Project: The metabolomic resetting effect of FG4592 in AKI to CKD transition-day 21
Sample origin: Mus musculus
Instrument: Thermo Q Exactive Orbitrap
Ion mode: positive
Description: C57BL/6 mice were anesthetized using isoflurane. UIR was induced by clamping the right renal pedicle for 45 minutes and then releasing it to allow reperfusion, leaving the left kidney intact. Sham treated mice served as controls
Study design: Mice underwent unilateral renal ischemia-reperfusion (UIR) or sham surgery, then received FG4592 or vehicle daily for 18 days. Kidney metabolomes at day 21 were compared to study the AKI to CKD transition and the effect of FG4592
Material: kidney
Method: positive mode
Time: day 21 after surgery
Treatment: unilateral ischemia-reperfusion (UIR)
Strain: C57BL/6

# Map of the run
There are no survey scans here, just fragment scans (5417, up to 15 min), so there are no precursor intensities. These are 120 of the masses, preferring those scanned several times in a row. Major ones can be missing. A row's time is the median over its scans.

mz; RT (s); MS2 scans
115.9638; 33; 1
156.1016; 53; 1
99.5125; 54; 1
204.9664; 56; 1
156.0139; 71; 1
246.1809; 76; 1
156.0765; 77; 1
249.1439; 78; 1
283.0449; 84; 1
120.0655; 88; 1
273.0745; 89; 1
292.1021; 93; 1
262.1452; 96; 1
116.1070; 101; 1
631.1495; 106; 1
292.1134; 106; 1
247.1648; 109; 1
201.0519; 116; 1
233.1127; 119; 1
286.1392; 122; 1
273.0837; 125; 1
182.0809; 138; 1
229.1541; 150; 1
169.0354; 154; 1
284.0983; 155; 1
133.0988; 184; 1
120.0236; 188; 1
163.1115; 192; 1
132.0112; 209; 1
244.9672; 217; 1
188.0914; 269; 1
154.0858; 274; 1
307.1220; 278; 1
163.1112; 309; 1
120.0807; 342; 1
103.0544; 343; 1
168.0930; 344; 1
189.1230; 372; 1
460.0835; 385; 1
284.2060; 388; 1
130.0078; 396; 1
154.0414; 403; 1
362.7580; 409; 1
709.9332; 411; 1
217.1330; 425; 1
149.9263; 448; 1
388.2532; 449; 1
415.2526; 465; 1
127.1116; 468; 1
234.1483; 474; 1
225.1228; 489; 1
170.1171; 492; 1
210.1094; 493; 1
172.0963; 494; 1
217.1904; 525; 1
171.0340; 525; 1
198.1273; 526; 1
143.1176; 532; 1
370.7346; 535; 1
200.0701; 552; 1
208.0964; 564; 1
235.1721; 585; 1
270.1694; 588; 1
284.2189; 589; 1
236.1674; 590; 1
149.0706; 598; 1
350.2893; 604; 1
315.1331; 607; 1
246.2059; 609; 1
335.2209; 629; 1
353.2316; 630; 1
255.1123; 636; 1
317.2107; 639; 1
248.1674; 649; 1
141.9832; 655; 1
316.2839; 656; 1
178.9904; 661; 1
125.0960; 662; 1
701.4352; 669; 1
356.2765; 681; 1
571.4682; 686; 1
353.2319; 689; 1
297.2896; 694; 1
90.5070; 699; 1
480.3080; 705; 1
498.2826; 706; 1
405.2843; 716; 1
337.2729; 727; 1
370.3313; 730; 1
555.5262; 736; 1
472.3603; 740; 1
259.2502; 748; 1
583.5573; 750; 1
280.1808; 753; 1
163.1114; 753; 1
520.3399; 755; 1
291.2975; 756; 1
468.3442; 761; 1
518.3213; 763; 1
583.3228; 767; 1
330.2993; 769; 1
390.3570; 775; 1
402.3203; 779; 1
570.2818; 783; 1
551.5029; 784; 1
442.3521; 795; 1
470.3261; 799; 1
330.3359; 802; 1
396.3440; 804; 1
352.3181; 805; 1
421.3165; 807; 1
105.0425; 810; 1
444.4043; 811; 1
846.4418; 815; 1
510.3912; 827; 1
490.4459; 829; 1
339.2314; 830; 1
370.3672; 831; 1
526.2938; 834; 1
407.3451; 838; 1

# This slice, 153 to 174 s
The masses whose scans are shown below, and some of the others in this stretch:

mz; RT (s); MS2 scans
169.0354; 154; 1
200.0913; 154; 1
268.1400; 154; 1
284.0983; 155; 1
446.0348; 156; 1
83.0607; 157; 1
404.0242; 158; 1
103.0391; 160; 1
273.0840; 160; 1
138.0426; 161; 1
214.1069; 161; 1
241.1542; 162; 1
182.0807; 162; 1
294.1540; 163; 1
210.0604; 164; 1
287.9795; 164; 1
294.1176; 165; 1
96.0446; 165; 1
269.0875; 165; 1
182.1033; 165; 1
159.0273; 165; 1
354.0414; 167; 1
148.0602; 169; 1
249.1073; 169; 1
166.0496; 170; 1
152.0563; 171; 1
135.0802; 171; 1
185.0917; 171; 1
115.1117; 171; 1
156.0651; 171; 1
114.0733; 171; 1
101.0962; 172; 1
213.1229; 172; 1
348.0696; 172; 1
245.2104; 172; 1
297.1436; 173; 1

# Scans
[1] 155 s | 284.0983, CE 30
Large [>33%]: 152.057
Likely formula C10H13N5O5 ([M+H]+, ion C10H14N5O5+). Estimated probability 0.96.
Peak formulas, by exact mass: 152.057 C5H6N5O+
Structure candidates for C10H13N5O5 [M+H]+, most likely first: Guanosine, Nc1nc2c(ncn2C2OC(CO)C(O)C2O)c(=O)[nH]1 0.13; Nc1c2ncn(C3OC(CO)C(O)C3O)c2nc[n+]1[O-] 0.05; none of these 0.82

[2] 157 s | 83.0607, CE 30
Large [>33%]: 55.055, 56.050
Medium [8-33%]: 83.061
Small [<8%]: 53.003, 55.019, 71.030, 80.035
Likely formula C4H6N2 ([M+H]+, ion C4H7N2+). Estimated probability 0.95.
Peak formulas, by exact mass: 56.050 C3H6N+ (loss of HCN); 83.061 C4H7N2+ precursor
Structure candidates for C4H6N2 [M+H]+, most likely first: Fomepizole, Cc1cn[nH]c1 0.48; 4-methylimidazole, Cc1cnc[nH]1 0.06; none of these 0.46

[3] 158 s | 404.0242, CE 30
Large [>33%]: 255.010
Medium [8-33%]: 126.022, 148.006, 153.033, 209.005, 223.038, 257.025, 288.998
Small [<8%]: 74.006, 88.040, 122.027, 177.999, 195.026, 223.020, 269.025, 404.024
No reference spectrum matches. No confident formula.

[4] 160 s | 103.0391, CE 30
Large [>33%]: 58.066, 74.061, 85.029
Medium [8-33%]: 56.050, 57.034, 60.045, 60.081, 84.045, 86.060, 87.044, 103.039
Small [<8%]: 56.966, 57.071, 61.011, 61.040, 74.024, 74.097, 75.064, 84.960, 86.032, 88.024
Likely formula C4H6O3 ([M+H]+, ion C4H7O3+). The spectrum may be mixed.

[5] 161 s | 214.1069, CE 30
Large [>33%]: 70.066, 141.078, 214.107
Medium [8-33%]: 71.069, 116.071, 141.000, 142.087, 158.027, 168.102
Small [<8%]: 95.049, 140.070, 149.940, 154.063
Likely formula C10H15NO4 ([M+H]+, ion C10H16NO4+). Estimated probability 0.94. Likely class: Carboxylic acids and derivatives.
Peak formulas, by exact mass: 70.066 C4H8N+; 95.049 C6H7O+; 116.071 C5H10NO2+ (loss of C5H6O2); 142.087 C7H12NO2+ (loss of C3H4O2); 168.102 C9H14NO2+ (loss of CH2O2); 214.107 C10H16NO4+ precursor

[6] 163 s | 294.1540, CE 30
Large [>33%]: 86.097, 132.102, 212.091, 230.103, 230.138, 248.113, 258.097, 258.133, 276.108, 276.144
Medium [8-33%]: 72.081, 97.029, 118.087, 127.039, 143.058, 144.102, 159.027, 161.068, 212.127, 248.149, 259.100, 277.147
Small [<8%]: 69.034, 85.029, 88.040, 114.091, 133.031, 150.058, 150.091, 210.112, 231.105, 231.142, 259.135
Likely formula C12H23NO7 ([M+H]+, ion C12H24NO7+). Estimated probability 0.99.
Peak formulas, by exact mass: 72.081 C4H10N+; 85.029 C4H5O2+; 86.097 C5H12N+; 97.029 C5H5O2+; 118.087 C5H12NO2+; 127.039 C6H7O3+; 132.102 C6H14NO2+; 144.102 C7H14NO2+; 210.112 C11H16NO3+; 212.091 C10H14NO4+; 230.103 C10H16NO5+; 230.138 C11H20NO4+ (loss of CH2O2 + H2O); 248.113 C10H18NO6+ (loss of C2H6O); 248.149 C11H22NO5+ (loss of CH2O2); 258.133 C12H20NO5+ (loss of 2 H2O); 276.144 C12H22NO6+ (loss of H2O)

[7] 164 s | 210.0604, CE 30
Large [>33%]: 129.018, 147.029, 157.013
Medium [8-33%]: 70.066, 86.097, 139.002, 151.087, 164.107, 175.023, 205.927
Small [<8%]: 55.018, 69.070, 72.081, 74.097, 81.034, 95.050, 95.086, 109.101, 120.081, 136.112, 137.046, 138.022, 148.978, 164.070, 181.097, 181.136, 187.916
Likely Citric acid, O=C(O)CC(O)(CC(=O)O)C(=O)O (C6H8O7, [M+NH4]+). Estimated probability 0.87. Likely class: Carboxylic acids and derivatives.
Peak formulas, by exact mass: 69.070 C5H9+; 129.018 C5H5O4+; 147.029 C5H7O5+ (loss of CH5NO2); 157.013 C6H5O5+ (loss of 2 H2O + NH3); 175.023 C6H7O6+ (loss of H2O + NH3)
Structure candidates for C6H8O7 [M+NH4]+, most likely first: Citric acid, O=C(O)CC(O)(CC(=O)O)C(=O)O 0.87; none of these 0.13

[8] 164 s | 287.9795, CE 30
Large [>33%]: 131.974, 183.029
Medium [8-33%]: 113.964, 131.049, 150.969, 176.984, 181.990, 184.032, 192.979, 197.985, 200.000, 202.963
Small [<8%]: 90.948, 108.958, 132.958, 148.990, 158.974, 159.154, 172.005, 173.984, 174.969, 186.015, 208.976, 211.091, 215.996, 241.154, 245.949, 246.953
Reads as inorganic or metal-containing ion. This scan alone may not settle the call. Estimated probability 0.78.

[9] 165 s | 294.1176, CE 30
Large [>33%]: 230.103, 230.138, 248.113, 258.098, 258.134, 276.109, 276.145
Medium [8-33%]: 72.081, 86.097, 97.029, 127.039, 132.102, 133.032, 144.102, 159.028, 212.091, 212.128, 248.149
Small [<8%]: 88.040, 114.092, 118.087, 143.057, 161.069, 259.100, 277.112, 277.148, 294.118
Likely formula C11H19NO8 ([M+H]+, ion C11H20NO8+). Estimated probability 0.91.
Peak formulas, by exact mass: 72.081 C4H10N+; 86.097 C5H12N+; 88.040 C3H6NO2+; 97.029 C5H5O2+; 118.087 C5H12NO2+; 127.039 C6H7O3+; 132.102 C6H14NO2+; 144.102 C7H14NO2+; 212.091 C10H14NO4+; 230.103 C10H16NO5+ (loss of CH2O2 + H2O); 248.113 C10H18NO6+ (loss of CH2O2); 258.098 C11H16NO6+ (loss of 2 H2O); 276.109 C11H18NO7+ (loss of H2O); 294.118 C11H20NO8+ precursor

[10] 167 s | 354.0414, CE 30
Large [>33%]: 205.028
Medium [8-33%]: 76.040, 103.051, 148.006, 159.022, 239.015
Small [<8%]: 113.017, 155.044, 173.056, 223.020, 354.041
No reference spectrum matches. Candidate ion formulas, none certain: C10H16N3O7S2+, score 0.18. Fragments with one fitting formula: 103.051 C3H7N2O2+, 76.040 C2H6NO2+.

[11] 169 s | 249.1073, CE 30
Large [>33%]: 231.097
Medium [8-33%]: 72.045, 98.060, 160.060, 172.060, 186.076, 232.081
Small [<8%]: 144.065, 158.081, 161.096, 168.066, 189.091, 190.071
Likely formula C9H16N2O6 ([M+H]+, ion C9H17N2O6+). Estimated probability 0.86.
Peak formulas, by exact mass: 72.045 C3H6NO+; 98.060 C5H8NO+; 144.065 C6H10NO3+; 160.060 C6H10NO4+ (loss of C3H7NO2); 172.060 C7H10NO4+ (loss of C2H7NO2); 186.076 C8H12NO4+ (loss of CH5NO2); 190.071 C7H12NO5+ (loss of C2H5NO); 231.097 C9H15N2O5+ (loss of H2O); 232.081 C9H14NO6+ (loss of NH3)

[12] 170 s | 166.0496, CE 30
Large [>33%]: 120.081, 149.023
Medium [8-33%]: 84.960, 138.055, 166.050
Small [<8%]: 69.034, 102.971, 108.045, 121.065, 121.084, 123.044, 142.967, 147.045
Ion formula probably C8H8NO3+. The spectrum may be mixed.

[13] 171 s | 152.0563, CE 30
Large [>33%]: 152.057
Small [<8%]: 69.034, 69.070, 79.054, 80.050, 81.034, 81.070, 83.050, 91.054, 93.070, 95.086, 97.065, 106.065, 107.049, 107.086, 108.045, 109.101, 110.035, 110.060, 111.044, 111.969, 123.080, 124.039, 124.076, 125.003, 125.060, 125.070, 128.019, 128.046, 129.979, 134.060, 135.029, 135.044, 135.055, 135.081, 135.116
Ion formula probably C5H6N5O+.

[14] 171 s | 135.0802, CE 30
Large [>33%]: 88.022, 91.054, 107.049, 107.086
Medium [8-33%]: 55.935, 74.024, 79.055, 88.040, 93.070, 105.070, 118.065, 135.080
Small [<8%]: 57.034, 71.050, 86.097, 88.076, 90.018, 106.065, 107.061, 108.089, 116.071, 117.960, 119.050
Likely formula C9H10O ([M+H]+, ion C9H11O+). Estimated probability 0.77.
Peak formulas, by exact mass: 71.050 C4H7O+ (loss of C5H4); 79.055 C6H7+ (loss of C3H4O); 91.054 C7H7+ (loss of C2H4O); 93.070 C7H9+ (loss of C2H2O); 105.070 C8H9+ (loss of CH2O); 107.049 C7H7O+ (loss of C2H4); 107.086 C8H11+ (loss of CO); 119.050 C8H7O+ (loss of CH4); 135.080 C9H11O+ precursor

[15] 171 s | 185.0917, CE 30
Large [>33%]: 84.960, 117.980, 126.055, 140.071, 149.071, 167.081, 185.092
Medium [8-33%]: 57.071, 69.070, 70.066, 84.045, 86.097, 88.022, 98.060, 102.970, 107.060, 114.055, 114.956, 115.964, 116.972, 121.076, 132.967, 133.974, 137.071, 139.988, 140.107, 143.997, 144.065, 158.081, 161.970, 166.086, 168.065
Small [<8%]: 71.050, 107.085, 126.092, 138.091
Ion formula probably C8H13N2O3+. Estimated probability 0.77.
Peak formulas, by exact mass: 57.071 C4H9+; 69.070 C5H9+; 70.066 C4H8N+; 71.050 C4H7O+; 84.045 C4H6NO+; 86.097 C5H12N+ (loss of C3HNO3); 98.060 C5H8NO+ (loss of C3H5NO2); 107.060 C6H7N2+ (loss of C2H6O3); 114.055 C5H8NO2+ (loss of C3H5NO); 121.076 C7H9N2+ (loss of CH2O2 + H2O); 126.055 C6H8NO2+ (loss of C2H5NO); 126.092 C7H12NO+ (loss of CHNO2); 137.071 C7H9N2O+ (loss of CH4O2); 140.071 C7H10NO2+ (loss of CH3NO); 144.065 C6H10NO3+ (loss of C2H3N); 149.071 C8H9N2O+ (loss of 2 H2O); 158.081 C7H12NO3+ (loss of HCN); 167.081 C8H11N2O2+ (loss of H2O); 168.065 C8H10NO3+ (loss of NH3); 185.092 C8H13N2O3+ precursor

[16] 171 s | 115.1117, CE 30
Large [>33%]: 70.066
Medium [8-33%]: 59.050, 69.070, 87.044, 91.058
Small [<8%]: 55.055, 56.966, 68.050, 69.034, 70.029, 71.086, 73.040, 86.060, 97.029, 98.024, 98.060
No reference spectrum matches. No confident formula. Fragments with one fitting formula: 71.086 C5H11+, 70.066 C4H8N+, 69.070 C5H9+, 59.050 C3H7O+. The spectrum may be mixed.

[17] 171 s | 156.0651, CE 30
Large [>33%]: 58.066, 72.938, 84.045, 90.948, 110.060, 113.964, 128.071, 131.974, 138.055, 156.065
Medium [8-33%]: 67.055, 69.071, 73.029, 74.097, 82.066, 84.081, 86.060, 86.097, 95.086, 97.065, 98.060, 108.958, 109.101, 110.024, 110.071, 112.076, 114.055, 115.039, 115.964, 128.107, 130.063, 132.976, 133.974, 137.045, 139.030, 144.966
Ion formula probably C7H10NO3+. This ion alone may not settle the call. The spectrum may be mixed.

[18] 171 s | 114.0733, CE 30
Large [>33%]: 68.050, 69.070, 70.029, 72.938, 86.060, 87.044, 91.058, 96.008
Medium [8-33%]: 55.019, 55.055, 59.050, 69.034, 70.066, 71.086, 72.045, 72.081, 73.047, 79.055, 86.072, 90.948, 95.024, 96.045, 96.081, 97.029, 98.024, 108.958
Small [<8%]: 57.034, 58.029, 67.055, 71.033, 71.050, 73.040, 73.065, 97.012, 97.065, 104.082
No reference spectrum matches. No confident formula. The spectrum may be mixed.

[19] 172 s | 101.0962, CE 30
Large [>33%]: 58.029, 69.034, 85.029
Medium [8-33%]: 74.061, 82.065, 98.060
Ion formula probably C6H13O+. Possibly formed in the source. The spectrum may be mixed.

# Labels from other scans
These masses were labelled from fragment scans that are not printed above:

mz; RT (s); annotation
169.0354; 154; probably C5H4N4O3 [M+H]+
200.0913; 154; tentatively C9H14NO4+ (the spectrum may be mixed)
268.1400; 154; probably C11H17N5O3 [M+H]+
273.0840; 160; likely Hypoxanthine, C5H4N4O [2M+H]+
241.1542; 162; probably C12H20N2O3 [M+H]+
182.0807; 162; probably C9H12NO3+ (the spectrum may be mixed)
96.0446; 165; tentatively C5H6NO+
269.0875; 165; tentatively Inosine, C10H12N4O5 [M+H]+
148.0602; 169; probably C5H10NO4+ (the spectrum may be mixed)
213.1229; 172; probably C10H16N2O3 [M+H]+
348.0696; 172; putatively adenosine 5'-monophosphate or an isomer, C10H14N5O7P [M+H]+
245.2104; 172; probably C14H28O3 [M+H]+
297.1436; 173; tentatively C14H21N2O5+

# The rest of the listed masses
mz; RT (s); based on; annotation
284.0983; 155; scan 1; probably C10H13N5O5 [M+H]+
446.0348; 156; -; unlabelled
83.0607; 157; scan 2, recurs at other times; probably C4H6N2 [M+H]+ (perhaps background, or a peak's tail)
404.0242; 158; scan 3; unlabelled
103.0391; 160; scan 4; probably C4H6O3 [M+H]+ (the spectrum may be mixed)
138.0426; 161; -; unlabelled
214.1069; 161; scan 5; probably C10H15NO4 [M+H]+
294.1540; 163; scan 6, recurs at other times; probably C12H23NO7 [M+H]+ (perhaps background, or a peak's tail)
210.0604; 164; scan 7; likely Citric acid, C6H8O7 [M+NH4]+
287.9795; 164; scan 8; probably an inorganic or metal-containing ion
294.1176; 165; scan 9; probably C11H19NO8 [M+H]+
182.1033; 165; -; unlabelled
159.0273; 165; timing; probably [M+Na]+ of the molecule that gives 273.0840 (likely Hypoxanthine)
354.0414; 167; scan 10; unlabelled
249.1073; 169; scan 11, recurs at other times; probably C9H16N2O6 [M+H]+ (perhaps background, or a peak's tail)
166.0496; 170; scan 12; tentatively C8H8NO3+ (the spectrum may be mixed)
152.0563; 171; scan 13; tentatively C5H6N5O+
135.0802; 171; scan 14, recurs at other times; probably C9H10O [M+H]+ (perhaps background, or a peak's tail)
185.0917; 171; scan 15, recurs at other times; tentatively C8H13N2O3+ (perhaps background, or a peak's tail)
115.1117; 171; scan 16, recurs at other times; unlabelled (perhaps background, or a peak's tail)
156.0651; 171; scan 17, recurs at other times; tentatively C7H10NO3+ (the spectrum may be mixed) (perhaps background, or a peak's tail)
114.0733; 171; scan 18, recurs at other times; unlabelled (perhaps background, or a peak's tail)
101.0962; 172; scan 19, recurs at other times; tentatively C6H13O+ (the spectrum may be mixed) (perhaps background, or a peak's tail)

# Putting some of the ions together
- At 160 s, 2 masses probably come from one molecule, likely Hypoxanthine (C5H4N4O): 273.0840 [2M+H]+ and 159.0273 [M+Na]+.